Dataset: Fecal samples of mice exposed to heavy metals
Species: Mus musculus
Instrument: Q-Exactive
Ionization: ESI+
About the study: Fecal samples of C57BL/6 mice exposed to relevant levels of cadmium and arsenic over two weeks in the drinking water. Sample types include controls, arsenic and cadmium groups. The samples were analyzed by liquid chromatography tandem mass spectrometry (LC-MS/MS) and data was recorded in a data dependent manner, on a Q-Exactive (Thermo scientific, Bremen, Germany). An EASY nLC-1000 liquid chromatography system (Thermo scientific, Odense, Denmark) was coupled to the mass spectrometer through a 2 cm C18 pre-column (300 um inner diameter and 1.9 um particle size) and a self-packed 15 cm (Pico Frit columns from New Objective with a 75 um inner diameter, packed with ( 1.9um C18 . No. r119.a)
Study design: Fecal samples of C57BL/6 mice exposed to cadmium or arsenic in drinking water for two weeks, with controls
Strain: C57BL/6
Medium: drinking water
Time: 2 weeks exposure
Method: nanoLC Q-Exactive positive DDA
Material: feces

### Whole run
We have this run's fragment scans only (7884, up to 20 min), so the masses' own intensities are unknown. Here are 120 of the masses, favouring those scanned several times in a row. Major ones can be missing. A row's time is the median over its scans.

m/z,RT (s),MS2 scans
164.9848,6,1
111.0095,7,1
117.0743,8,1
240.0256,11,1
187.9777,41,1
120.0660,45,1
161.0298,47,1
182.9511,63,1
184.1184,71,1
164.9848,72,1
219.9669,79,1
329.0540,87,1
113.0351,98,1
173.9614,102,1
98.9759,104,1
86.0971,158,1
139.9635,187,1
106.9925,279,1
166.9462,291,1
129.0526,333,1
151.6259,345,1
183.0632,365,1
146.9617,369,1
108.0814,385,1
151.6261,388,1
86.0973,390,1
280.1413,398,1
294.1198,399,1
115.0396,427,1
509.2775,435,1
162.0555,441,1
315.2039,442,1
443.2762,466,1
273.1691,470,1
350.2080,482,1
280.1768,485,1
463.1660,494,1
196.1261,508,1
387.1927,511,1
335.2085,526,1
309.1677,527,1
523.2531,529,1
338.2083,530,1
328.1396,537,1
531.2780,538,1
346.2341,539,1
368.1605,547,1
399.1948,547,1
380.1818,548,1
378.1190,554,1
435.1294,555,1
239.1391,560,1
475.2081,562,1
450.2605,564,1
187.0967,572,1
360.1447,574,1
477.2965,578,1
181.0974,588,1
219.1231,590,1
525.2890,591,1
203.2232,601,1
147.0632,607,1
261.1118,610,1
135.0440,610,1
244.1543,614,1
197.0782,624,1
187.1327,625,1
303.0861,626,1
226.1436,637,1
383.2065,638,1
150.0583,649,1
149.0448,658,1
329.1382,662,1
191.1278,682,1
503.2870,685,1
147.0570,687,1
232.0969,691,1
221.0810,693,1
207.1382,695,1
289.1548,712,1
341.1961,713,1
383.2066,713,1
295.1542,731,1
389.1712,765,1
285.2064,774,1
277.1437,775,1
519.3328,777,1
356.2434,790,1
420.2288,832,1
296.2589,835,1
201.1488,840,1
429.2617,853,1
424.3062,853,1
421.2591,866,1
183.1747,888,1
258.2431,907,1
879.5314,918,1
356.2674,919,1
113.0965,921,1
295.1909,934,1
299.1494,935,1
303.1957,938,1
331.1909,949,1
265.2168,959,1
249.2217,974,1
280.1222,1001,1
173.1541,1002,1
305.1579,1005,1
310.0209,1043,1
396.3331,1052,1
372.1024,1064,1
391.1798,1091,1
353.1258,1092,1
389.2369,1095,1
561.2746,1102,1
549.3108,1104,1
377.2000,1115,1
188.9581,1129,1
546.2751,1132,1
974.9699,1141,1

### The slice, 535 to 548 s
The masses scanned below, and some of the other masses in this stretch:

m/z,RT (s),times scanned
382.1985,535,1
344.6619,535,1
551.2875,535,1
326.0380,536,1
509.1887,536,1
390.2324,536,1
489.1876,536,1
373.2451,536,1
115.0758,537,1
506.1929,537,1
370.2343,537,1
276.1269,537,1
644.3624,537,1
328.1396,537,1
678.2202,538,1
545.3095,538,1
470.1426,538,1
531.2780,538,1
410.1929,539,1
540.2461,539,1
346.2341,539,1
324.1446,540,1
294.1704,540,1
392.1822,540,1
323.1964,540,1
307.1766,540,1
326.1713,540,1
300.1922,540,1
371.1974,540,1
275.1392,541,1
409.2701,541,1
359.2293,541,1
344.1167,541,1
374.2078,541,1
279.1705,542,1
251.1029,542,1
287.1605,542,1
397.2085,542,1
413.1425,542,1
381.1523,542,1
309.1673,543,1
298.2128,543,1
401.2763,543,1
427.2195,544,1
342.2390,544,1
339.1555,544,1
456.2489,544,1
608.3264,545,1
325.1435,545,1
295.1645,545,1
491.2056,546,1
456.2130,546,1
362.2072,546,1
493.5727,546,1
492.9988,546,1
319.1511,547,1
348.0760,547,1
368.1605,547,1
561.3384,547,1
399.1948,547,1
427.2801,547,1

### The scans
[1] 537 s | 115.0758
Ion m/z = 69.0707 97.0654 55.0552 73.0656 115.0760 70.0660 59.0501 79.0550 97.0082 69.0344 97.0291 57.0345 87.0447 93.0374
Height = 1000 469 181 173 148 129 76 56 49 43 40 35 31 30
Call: Mass differences fit H2O to 97.0654, C2H2O to 73.0656, CH2O2 to 69.0707, C2H4O2 to 55.0552. Small ions: 97.0654 C6H9O+, 73.0656 C4H9O+, 70.0660 C4H8N+, 69.0707 C5H9+, 59.0501 C3H7O+, 55.0552 C4H7+.

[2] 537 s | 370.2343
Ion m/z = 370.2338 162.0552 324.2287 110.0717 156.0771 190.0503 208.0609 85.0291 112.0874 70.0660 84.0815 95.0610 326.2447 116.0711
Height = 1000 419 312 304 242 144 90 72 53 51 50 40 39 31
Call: Ion formula probably C18H32N3O5+. This scan alone may not settle the call. Estimated probability 0.83.
Peak formulas, by exact mass:
- 370.2338 C18H32N3O5+ precursor
- 326.2447 C17H32N3O3+ (CO2 lost)
- 324.2287 C17H30N3O3+ (CH2O2 lost)
- 190.0503 C10H8NO3+
- 162.0552 C9H8NO2+
- 156.0771 C6H10N3O2+
- 116.0711 C5H10NO2+
- 112.0874 C5H10N3+
- 110.0717 C5H8N3+
- 95.0610 C5H7N2+
- 85.0291 C4H5O2+
- 84.0815 C5H10N+
- 70.0660 C4H8N+

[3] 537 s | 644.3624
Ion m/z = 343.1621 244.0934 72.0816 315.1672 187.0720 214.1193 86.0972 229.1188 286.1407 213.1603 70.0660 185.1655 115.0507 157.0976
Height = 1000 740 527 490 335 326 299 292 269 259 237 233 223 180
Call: Likely formula C28H49N7O10 ([M+H]+, ion C28H50N7O10+). Estimated probability 0.96. Likely class: Carboxylic acids and derivatives.
Peak formulas, by exact mass:
- 286.1407 C12H20N3O5+
- 244.0934 C9H14N3O5+
- 229.1188 C10H17N2O4+
- 214.1193 C9H16N3O3+
- 213.1603 C11H21N2O2+
- 187.0720 C7H11N2O4+
- 185.1655 C10H21N2O+
- 157.0976 C7H13N2O2+
- 115.0507 C4H7N2O2+
- 86.0972 C5H12N+
- 72.0816 C4H10N+
- 70.0660 C4H8N+

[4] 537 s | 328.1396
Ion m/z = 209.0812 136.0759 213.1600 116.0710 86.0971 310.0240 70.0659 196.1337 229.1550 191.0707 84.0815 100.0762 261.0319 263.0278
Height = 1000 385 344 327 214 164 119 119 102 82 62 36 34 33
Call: Ion formula C15H22NO7+; adduct and structure open. Estimated probability 1.00.
Peak formulas, by exact mass:
- 209.0812 C11H13O4+
- 196.1337 C11H18NO2+
- 191.0707 C11H11O3+
- 136.0759 C8H10NO+
- 116.0710 C5H10NO2+
- 86.0971 C5H12N+
- 84.0815 C5H10N+
- 70.0659 C4H8N+

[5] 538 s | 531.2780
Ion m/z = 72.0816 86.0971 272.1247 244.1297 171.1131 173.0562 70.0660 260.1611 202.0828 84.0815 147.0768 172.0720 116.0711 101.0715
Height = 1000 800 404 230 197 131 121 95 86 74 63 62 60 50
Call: Likely formula C22H38N6O9 ([M+H]+, ion C22H39N6O9+). Estimated probability 0.93. Likely class: Carboxylic acids and derivatives.
Peak formulas, by exact mass:
- 272.1247 C11H18N3O5+
- 260.1611 C11H22N3O4+
- 244.1297 C10H18N3O4+
- 202.0828 C7H12N3O4+
- 173.0562 C6H9N2O4+
- 172.0720 C6H10N3O3+
- 171.1131 C8H15N2O2+
- 147.0768 C5H11N2O3+
- 116.0711 C5H10NO2+
- 101.0715 C4H9N2O+
- 86.0971 C5H12N+
- 84.0815 C5H10N+
- 72.0816 C4H10N+
- 70.0660 C4H8N+

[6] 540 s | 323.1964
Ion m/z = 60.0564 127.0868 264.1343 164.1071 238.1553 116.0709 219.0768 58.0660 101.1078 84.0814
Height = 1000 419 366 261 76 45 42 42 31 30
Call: Ion formula C17H27N2O4+; adduct and structure open. Estimated probability 0.98.
Peak formulas, by exact mass:
- 164.1071 C10H14NO+
- 127.0868 C6H11N2O+
- 116.0709 C5H10NO2+
- 58.0660 C3H8N+

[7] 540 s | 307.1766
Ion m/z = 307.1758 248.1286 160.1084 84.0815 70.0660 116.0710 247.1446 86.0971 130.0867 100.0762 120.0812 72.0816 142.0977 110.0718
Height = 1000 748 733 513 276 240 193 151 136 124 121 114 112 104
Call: [M+H]+ of C15H22N4O3. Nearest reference: FA 9:4 amide of arginine; the fit is partial.
Peak formulas, by exact mass:
- 307.1758 C15H23N4O3+ precursor
- 248.1286 C14H18NO3+ (CH5N3 lost)
- 247.1446 C14H19N2O2+ (CH4N2O lost)
- 160.1084 C6H14N3O2+
- 142.0977 C6H12N3O+
- 130.0867 C6H12NO2+
- 120.0812 C8H10N+
- 116.0710 C5H10NO2+
- 110.0718 C5H8N3+
- 100.0762 C5H10NO+
- 86.0971 C5H12N+
- 84.0815 C5H10N+
- 72.0816 C4H10N+
- 70.0660 C4H8N+

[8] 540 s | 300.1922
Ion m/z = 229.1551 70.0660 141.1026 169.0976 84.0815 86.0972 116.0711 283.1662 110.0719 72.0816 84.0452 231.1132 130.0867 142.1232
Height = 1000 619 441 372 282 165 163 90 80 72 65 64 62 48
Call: [M+H]+ of C14H25N3O4; a weak lead is Ala-Pro-Ile, CCC(C)C(NC(=O)C1CCCN1C(=O)C(C)N)C(=O)O or something close to it. Estimated probability 0.52.
Peak formulas, by exact mass:
- 283.1662 C14H23N2O4+ (NH3 lost)
- 229.1551 C11H21N2O3+ (C3H5NO lost)
- 169.0976 C8H13N2O2+
- 142.1232 C8H16NO+
- 141.1026 C7H13N2O+
- 130.0867 C6H12NO2+
- 116.0711 C5H10NO2+
- 110.0719 C5H8N3+
- 86.0972 C5H12N+
- 84.0815 C5H10N+
- 84.0452 C4H6NO+
- 72.0816 C4H10N+
- 70.0660 C4H8N+
Chance of each structure for C14H25N3O4 [M+H]+:
- 0.47 Ala-Pro-Ile, CCC(C)C(NC(=O)C1CCCN1C(=O)C(C)N)C(=O)O
- 0.12 Ala-Pro-Leu, CC(C)CC(NC(=O)C1CCCN1C(=O)C(C)N)C(=O)O
- 0.41 not listed

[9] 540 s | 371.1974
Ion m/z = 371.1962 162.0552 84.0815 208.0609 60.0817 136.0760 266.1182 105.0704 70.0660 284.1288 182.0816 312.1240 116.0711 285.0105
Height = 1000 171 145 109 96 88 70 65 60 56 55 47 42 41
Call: Likely formula C21H27N2O4 ([M]+, ion C21H27N2O4+). Estimated probability 0.83.
Peak formulas, by exact mass:
- 371.1962 C21H27N2O4+ precursor
- 312.1240 C18H18NO4+ (C3H9N lost)
- 284.1288 C17H18NO3+ (C4H9NO lost)
- 266.1182 C17H16NO2+
- 208.0609 C10H10NO4+
- 182.0816 C9H12NO3+
- 162.0552 C9H8NO2+
- 136.0760 C8H10NO+
- 116.0711 C5H10NO2+
- 105.0704 C8H9+
- 84.0815 C5H10N+
- 70.0660 C4H8N+
- 60.0817 C3H10N+
Chance of each structure for C21H27N2O4 [M]+:
- 0.21 C[N+](C)(C)C(Cc1ccccc1)C(=O)NC(Cc1ccc(O)cc1)C(=O)O (in silico)
- 0.79 not listed

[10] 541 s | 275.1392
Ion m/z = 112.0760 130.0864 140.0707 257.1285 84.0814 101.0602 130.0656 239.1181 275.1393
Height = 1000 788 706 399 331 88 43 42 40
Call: Likely formula C15H18N2O3 ([M+H]+, ion C15H19N2O3+). Estimated probability 0.96.
Peak formulas, by exact mass:
- 275.1393 C15H19N2O3+ precursor
- 257.1285 C15H17N2O2+ (H2O lost)
- 239.1181 C15H15N2O+ (2 H2O lost)
- 140.0707 C7H10NO2+
- 130.0864 C6H12NO2+
- 130.0656 C9H8N+
- 112.0760 C6H10NO+
- 101.0602 C5H9O2+
- 84.0814 C5H10N+
Chance of each structure for C15H18N2O3 [M+H]+:
- 0.10 O=C(O)CCCCNCC(=O)c1c[nH]c2ccccc12 (in silico)
- 0.90 not listed

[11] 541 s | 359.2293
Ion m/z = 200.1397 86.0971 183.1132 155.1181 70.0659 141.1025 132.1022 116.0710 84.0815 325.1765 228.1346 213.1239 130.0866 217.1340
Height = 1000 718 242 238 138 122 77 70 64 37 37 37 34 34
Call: [M+H]+ of C16H30N4O5; a weak lead is Asn-Leu-Ile, CCC(C)C(NC(=O)C(CC(C)C)NC(=O)C(N)CC(N)=O)C(=O)O or something close to it. Estimated probability 0.52. Likely class: Polypeptides.
Peak formulas, by exact mass:
- 200.1397 C9H18N3O2+
- 183.1132 C9H15N2O2+
- 155.1181 C8H15N2O+
- 141.1025 C7H13N2O+
- 132.1022 C6H14NO2+
- 116.0710 C5H10NO2+
- 86.0971 C5H12N+
- 84.0815 C5H10N+
- 70.0659 C4H8N+

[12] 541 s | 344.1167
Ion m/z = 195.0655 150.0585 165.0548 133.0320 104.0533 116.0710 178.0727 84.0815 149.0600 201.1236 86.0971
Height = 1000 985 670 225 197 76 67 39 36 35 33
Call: Formula candidates: C15H22NO6S+ 0.82. The first would be C15H21NO6S as [M+H]+. Under C15H22NO6S+: assigned product ions: 195.0655 C10H11O4+, 178.0727 C6H12NO5+, 165.0548 C9H9O3+, 150.0585 C5H12NO2S+, 133.0320 C5H9O2S+, 116.0710 C5H10NO2+, 104.0533 C4H10NS+.

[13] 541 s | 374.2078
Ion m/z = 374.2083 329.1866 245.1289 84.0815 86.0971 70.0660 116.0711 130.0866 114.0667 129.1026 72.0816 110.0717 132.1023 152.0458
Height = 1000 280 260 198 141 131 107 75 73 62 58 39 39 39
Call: Ion formula probably C20H28N3O4+. Estimated probability 0.57.
Peak formulas, by exact mass:
- 374.2083 C20H28N3O4+ precursor
- 329.1866 C19H25N2O3+ (CH3NO lost)
- 245.1289 C14H17N2O2+
- 152.0458 C6H6N3O2+
- 132.1023 C6H14NO2+
- 130.0866 C6H12NO2+
- 129.1026 C6H13N2O+
- 116.0711 C5H10NO2+
- 114.0667 C4H8N3O+
- 110.0717 C5H8N3+
- 86.0971 C5H12N+
- 84.0815 C5H10N+
- 72.0816 C4H10N+
- 70.0660 C4H8N+

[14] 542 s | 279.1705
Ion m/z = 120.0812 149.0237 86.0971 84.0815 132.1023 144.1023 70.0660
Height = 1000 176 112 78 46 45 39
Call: [M+H]+ of C15H22N2O3; a weak lead is H-Leu-Phe-OH, CC(C)CC(N)C(=O)NC(Cc1ccccc1)C(=O)O or something close to it. Estimated probability 0.66. Likely class: Carboxylic acids and derivatives.
Peak formulas, by exact mass:
- 149.0237 C8H5O3+
- 144.1023 C7H14NO2+
- 132.1023 C6H14NO2+
- 120.0812 C8H10N+
- 86.0971 C5H12N+
- 84.0815 C5H10N+
Chance of each structure for C15H22N2O3 [M+H]+:
- 0.30 H-Leu-Phe-OH, CC(C)CC(N)C(=O)NC(Cc1ccccc1)C(=O)O
- 0.11 Phenylalanylisoleucine, CCC(C)C(NC(=O)C(N)Cc1ccccc1)C(=O)O
- 0.08 H-Ile-Phe, CCC(C)C(N)C(=O)NC(Cc1ccccc1)C(=O)O
- 0.03 H-Phe-Leu-OH, CC(C)CC(NC(=O)C(N)Cc1ccccc1)C(=O)O
- 0.48 not listed

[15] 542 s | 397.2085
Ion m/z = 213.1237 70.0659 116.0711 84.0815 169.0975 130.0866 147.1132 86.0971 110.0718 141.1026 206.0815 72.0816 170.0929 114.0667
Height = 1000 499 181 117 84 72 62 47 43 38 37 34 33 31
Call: Likely formula C18H28N4O6 ([M+H]+, ion C18H29N4O6+). Estimated probability 0.97. Likely class: Polypeptides.
Peak formulas, by exact mass:
- 213.1237 C10H17N2O3+
- 169.0975 C8H13N2O2+
- 147.1132 C6H15N2O2+
- 130.0866 C6H12NO2+
- 116.0711 C5H10NO2+
- 110.0718 C5H8N3+
- 86.0971 C5H12N+
- 84.0815 C5H10N+
- 70.0659 C4H8N+
Chance of each structure for C18H28N4O6 [M+H]+:
- 0.13 CC(=O)NC(C)C(=O)NC(C)C(=O)N1CCCC1C(=O)N1CCCC1C(=O)O (in silico)
- 0.87 not listed

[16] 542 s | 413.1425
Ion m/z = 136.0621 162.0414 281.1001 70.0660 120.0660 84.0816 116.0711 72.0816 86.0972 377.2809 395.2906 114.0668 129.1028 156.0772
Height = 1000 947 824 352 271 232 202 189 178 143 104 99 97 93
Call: [M+H]+ of C15H20N6O8; best candidate, uncertain: N6-Threonylcarbamoyladenosine, CC(O)C(NC(=O)Nc1ncnc2c1ncn2C1OC(CO)C(O)C1O)C(=O)O. Estimated probability 0.69. Likely class: Purine nucleosides.
Peak formulas, by exact mass:
- 281.1001 C10H13N6O4+
- 156.0772 C6H10N3O2+
- 136.0621 C5H6N5+
- 129.1028 C6H13N2O+
- 120.0660 C4H10NO3+
- 116.0711 C5H10NO2+
- 114.0668 C4H8N3O+
- 86.0972 C5H12N+
- 84.0816 C5H10N+
- 72.0816 C4H10N+
- 70.0660 C4H8N+
Chance of each structure for C15H20N6O8 [M+H]+:
- 0.69 N6-Threonylcarbamoyladenosine, CC(O)C(NC(=O)Nc1ncnc2c1ncn2C1OC(CO)C(O)C1O)C(=O)O
- 0.31 not listed

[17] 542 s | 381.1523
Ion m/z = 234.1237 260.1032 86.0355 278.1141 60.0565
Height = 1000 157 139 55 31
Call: No confident match or formula.

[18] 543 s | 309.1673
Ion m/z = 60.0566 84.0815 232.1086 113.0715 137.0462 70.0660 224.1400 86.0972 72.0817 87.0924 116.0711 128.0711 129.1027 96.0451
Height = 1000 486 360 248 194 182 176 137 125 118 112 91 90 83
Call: Small ions: 116.0711 C5H10NO2+, 113.0715 C5H9N2O+, 96.0451 C5H6NO+, 87.0924 C4H11N2+, 86.0972 C5H12N+, 84.0815 C5H10N+, 72.0817 C4H10N+, 70.0660 C4H8N+. Possible markers: 84.0815 (lysine or pipecolate immonium), 70.0660 (proline immonium). Formula candidates: C13H21N6O3+ 0.23.

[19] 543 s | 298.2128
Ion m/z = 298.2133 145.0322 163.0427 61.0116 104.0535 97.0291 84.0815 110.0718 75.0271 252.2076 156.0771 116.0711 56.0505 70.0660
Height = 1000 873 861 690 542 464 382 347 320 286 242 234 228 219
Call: Ion formula C15H28N3O3+; adduct and structure open. This scan alone may not settle the call.

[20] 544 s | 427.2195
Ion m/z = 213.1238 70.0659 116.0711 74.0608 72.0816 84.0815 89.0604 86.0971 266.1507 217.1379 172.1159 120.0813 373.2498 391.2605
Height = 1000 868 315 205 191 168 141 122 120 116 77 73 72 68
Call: Likely formula C19H30N4O7 ([M+H]+, ion C19H31N4O7+). Estimated probability 0.92. Likely class: Polypeptides.
Peak formulas, by exact mass:
- 266.1507 C13H20N3O3+
- 213.1238 C10H17N2O3+
- 120.0813 C8H10N+
- 116.0711 C5H10NO2+
- 89.0604 C4H9O2+
- 86.0971 C5H12N+
- 84.0815 C5H10N+
- 74.0608 C3H8NO+
- 72.0816 C4H10N+
- 70.0659 C4H8N+
Chance of each structure for C19H30N4O7 [M+H]+:
- 0.20 CC(=O)NC(C)C(=O)NC(C(=O)N1CCCC1C(=O)N1CCCC1C(=O)O)C(C)O (in silico)
- 0.80 not listed

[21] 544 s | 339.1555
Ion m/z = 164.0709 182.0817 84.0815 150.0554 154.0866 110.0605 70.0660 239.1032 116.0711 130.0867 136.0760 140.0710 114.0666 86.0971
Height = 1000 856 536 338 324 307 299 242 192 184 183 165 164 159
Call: Ion formula C16H23N2O6+; adduct and structure open. Estimated probability 0.97.
Peak formulas, by exact mass:
- 239.1032 C11H15N2O4+
- 182.0817 C9H12NO3+
- 164.0709 C9H10NO2+
- 154.0866 C8H12NO2+
- 150.0554 C8H8NO2+
- 140.0710 C7H10NO2+
- 136.0760 C8H10NO+
- 130.0867 C6H12NO2+
- 116.0711 C5H10NO2+
- 110.0605 C6H8NO+
- 86.0971 C5H12N+
- 84.0815 C5H10N+
- 70.0660 C4H8N+

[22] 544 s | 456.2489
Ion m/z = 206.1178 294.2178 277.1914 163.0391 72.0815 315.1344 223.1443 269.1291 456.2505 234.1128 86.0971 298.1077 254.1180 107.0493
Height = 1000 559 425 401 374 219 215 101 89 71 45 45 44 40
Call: Ion formula C25H34N3O5+; adduct and structure open. Estimated probability 1.00.
Peak formulas, by exact mass:
- 456.2505 C25H34N3O5+ precursor
- 315.1344 C17H19N2O4+
- 298.1077 C17H16NO4+
- 294.2178 C16H28N3O2+
- 277.1914 C16H25N2O2+
- 269.1291 C16H17N2O2+
- 254.1180 C16H16NO2+
- 234.1128 C13H16NO3+
- 223.1443 C12H19N2O2+
- 206.1178 C12H16NO2+
- 163.0391 C9H7O3+
- 107.0493 C7H7O+
- 86.0971 C5H12N+
- 72.0815 C4H10N+

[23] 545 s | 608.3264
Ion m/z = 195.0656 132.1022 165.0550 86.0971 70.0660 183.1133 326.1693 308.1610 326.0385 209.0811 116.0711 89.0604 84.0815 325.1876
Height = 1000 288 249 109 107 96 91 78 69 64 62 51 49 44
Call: Small ions: 116.0711 C5H10NO2+, 89.0604 C4H9O2+, 86.0971 C5H12N+, 70.0660 C4H8N+.

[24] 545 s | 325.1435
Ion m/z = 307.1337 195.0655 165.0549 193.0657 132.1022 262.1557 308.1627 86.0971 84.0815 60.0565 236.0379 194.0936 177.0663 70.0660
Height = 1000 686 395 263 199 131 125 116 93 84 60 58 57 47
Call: Mass differences fit H2O to 307.1337. Small ions: 86.0971 C5H12N+, 84.0815 C5H10N+. Formula candidates: C12H25N2O6S+ 0.27; C15H22ClN4O2+ 0.20.

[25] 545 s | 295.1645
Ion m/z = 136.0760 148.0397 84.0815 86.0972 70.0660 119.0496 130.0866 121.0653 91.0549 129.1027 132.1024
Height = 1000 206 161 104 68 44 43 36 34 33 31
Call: H-Tyr-Ile-OH, CCC(C)C(NC(=O)C(N)Cc1ccc(O)cc1)C(=O)O or a close isomer (C15H22N2O4, [M+H]+). Estimated probability 0.91.
Peak formulas, by exact mass:
- 148.0397 C8H6NO2+
- 136.0760 C8H10NO+
- 130.0866 C6H12NO2+
- 119.0496 C8H7O+
- 86.0972 C5H12N+
- 84.0815 C5H10N+
- 70.0660 C4H8N+
Chance of each structure for C15H22N2O4 [M+H]+:
- 0.08 H-Tyr-Ile-OH, CCC(C)C(NC(=O)C(N)Cc1ccc(O)cc1)C(=O)O
- 0.08 H-Tyr-Leu-OH, CC(C)CC(NC(=O)C(N)Cc1ccc(O)cc1)C(=O)O
- 0.84 not listed

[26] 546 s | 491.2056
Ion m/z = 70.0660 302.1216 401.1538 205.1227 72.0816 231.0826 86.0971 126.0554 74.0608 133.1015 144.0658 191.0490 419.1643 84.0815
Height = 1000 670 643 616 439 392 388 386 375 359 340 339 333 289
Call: Small ions: 144.0658 C6H10NO3+, 133.1015 C10H13+, 86.0971 C5H12N+, 84.0815 C5H10N+, 74.0608 C3H8NO+, 72.0816 C4H10N+, 70.0660 C4H8N+. Possible markers: 86.0971 (leucine or isoleucine immonium), 84.0815 (lysine or pipecolate immonium), 70.0660 (proline immonium).

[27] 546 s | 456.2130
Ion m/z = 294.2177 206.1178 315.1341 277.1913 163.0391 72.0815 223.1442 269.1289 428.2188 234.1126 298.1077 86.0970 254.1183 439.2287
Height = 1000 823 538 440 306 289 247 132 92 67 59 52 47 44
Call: Ion formula C24H30N3O6+; adduct and structure open. Estimated probability 0.96.
Peak formulas, by exact mass:
- 428.2188 C23H30N3O5+ (CO lost)
- 315.1341 C17H19N2O4+
- 298.1077 C17H16NO4+
- 277.1913 C16H25N2O2+
- 269.1289 C16H17N2O2+
- 254.1183 C16H16NO2+
- 234.1126 C13H16NO3+
- 223.1442 C12H19N2O2+
- 206.1178 C12H16NO2+
- 163.0391 C9H7O3+
- 86.0970 C5H12N+
- 72.0815 C4H10N+

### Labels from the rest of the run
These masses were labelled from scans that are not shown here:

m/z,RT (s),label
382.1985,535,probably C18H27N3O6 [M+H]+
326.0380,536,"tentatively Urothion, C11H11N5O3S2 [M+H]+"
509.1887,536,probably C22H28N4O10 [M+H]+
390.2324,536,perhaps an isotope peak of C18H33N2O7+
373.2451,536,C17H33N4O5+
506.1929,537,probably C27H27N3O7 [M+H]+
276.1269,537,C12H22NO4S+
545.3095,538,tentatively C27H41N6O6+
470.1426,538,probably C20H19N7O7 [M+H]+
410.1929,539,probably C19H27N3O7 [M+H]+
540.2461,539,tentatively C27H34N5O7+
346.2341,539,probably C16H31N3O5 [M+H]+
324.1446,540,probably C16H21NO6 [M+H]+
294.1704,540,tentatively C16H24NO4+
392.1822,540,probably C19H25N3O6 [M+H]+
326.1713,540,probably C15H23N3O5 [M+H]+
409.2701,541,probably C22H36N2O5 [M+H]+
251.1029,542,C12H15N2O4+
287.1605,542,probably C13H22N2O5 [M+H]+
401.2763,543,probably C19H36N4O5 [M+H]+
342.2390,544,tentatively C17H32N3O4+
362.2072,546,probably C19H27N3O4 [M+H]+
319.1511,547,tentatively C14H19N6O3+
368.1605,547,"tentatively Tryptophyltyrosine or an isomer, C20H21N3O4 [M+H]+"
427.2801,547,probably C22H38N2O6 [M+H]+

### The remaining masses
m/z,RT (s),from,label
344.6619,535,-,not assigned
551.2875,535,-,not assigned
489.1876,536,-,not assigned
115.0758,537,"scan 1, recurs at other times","not assigned (perhaps background, or a peak's tail)"
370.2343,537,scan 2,tentatively C18H32N3O5+
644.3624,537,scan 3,probably C28H49N7O10 [M+H]+
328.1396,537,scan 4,C15H22NO7+
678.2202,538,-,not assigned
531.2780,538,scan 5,probably C22H38N6O9 [M+H]+
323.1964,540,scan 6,C17H27N2O4+
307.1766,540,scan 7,"tentatively FA 9:4 amide of arginine or an isomer, C15H22N4O3 [M+H]+"
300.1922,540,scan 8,"tentatively Ala-Pro-Ile or an isomer, C14H25N3O4 [M+H]+"
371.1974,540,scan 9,probably C21H27N2O4 [M]+
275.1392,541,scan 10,probably C15H18N2O3 [M+H]+
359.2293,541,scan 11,"tentatively Asn-Leu-Ile or an isomer, C16H30N4O5 [M+H]+"
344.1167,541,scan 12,not assigned
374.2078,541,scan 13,tentatively C20H28N3O4+
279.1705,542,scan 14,"tentatively H-Leu-Phe-OH or an isomer, C15H22N2O3 [M+H]+"
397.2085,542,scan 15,probably C18H28N4O6 [M+H]+
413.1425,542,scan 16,"tentatively N6-Threonylcarbamoyladenosine, C15H20N6O8 [M+H]+"
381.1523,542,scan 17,not assigned
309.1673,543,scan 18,not assigned
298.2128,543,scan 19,probably C15H28N3O3+
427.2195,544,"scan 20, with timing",probably [M+NH4]+ of the molecule that gives 410.1929 (C19H27N3O7)
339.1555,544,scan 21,C16H23N2O6+
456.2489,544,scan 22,C25H34N3O5+
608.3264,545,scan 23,not assigned
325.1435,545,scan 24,not assigned
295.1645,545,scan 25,"H-Tyr-Ile-OH or an isomer, C15H22N2O4 [M+H]+"
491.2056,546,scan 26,not assigned
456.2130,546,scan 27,C24H30N3O6+
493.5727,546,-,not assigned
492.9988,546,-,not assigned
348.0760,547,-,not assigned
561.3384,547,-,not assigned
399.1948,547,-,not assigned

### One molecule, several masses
- At 539 s, 2 masses probably come from one molecule, C19H27N3O7: 410.1929 [M+H]+ and 427.2195 [M+NH4]+.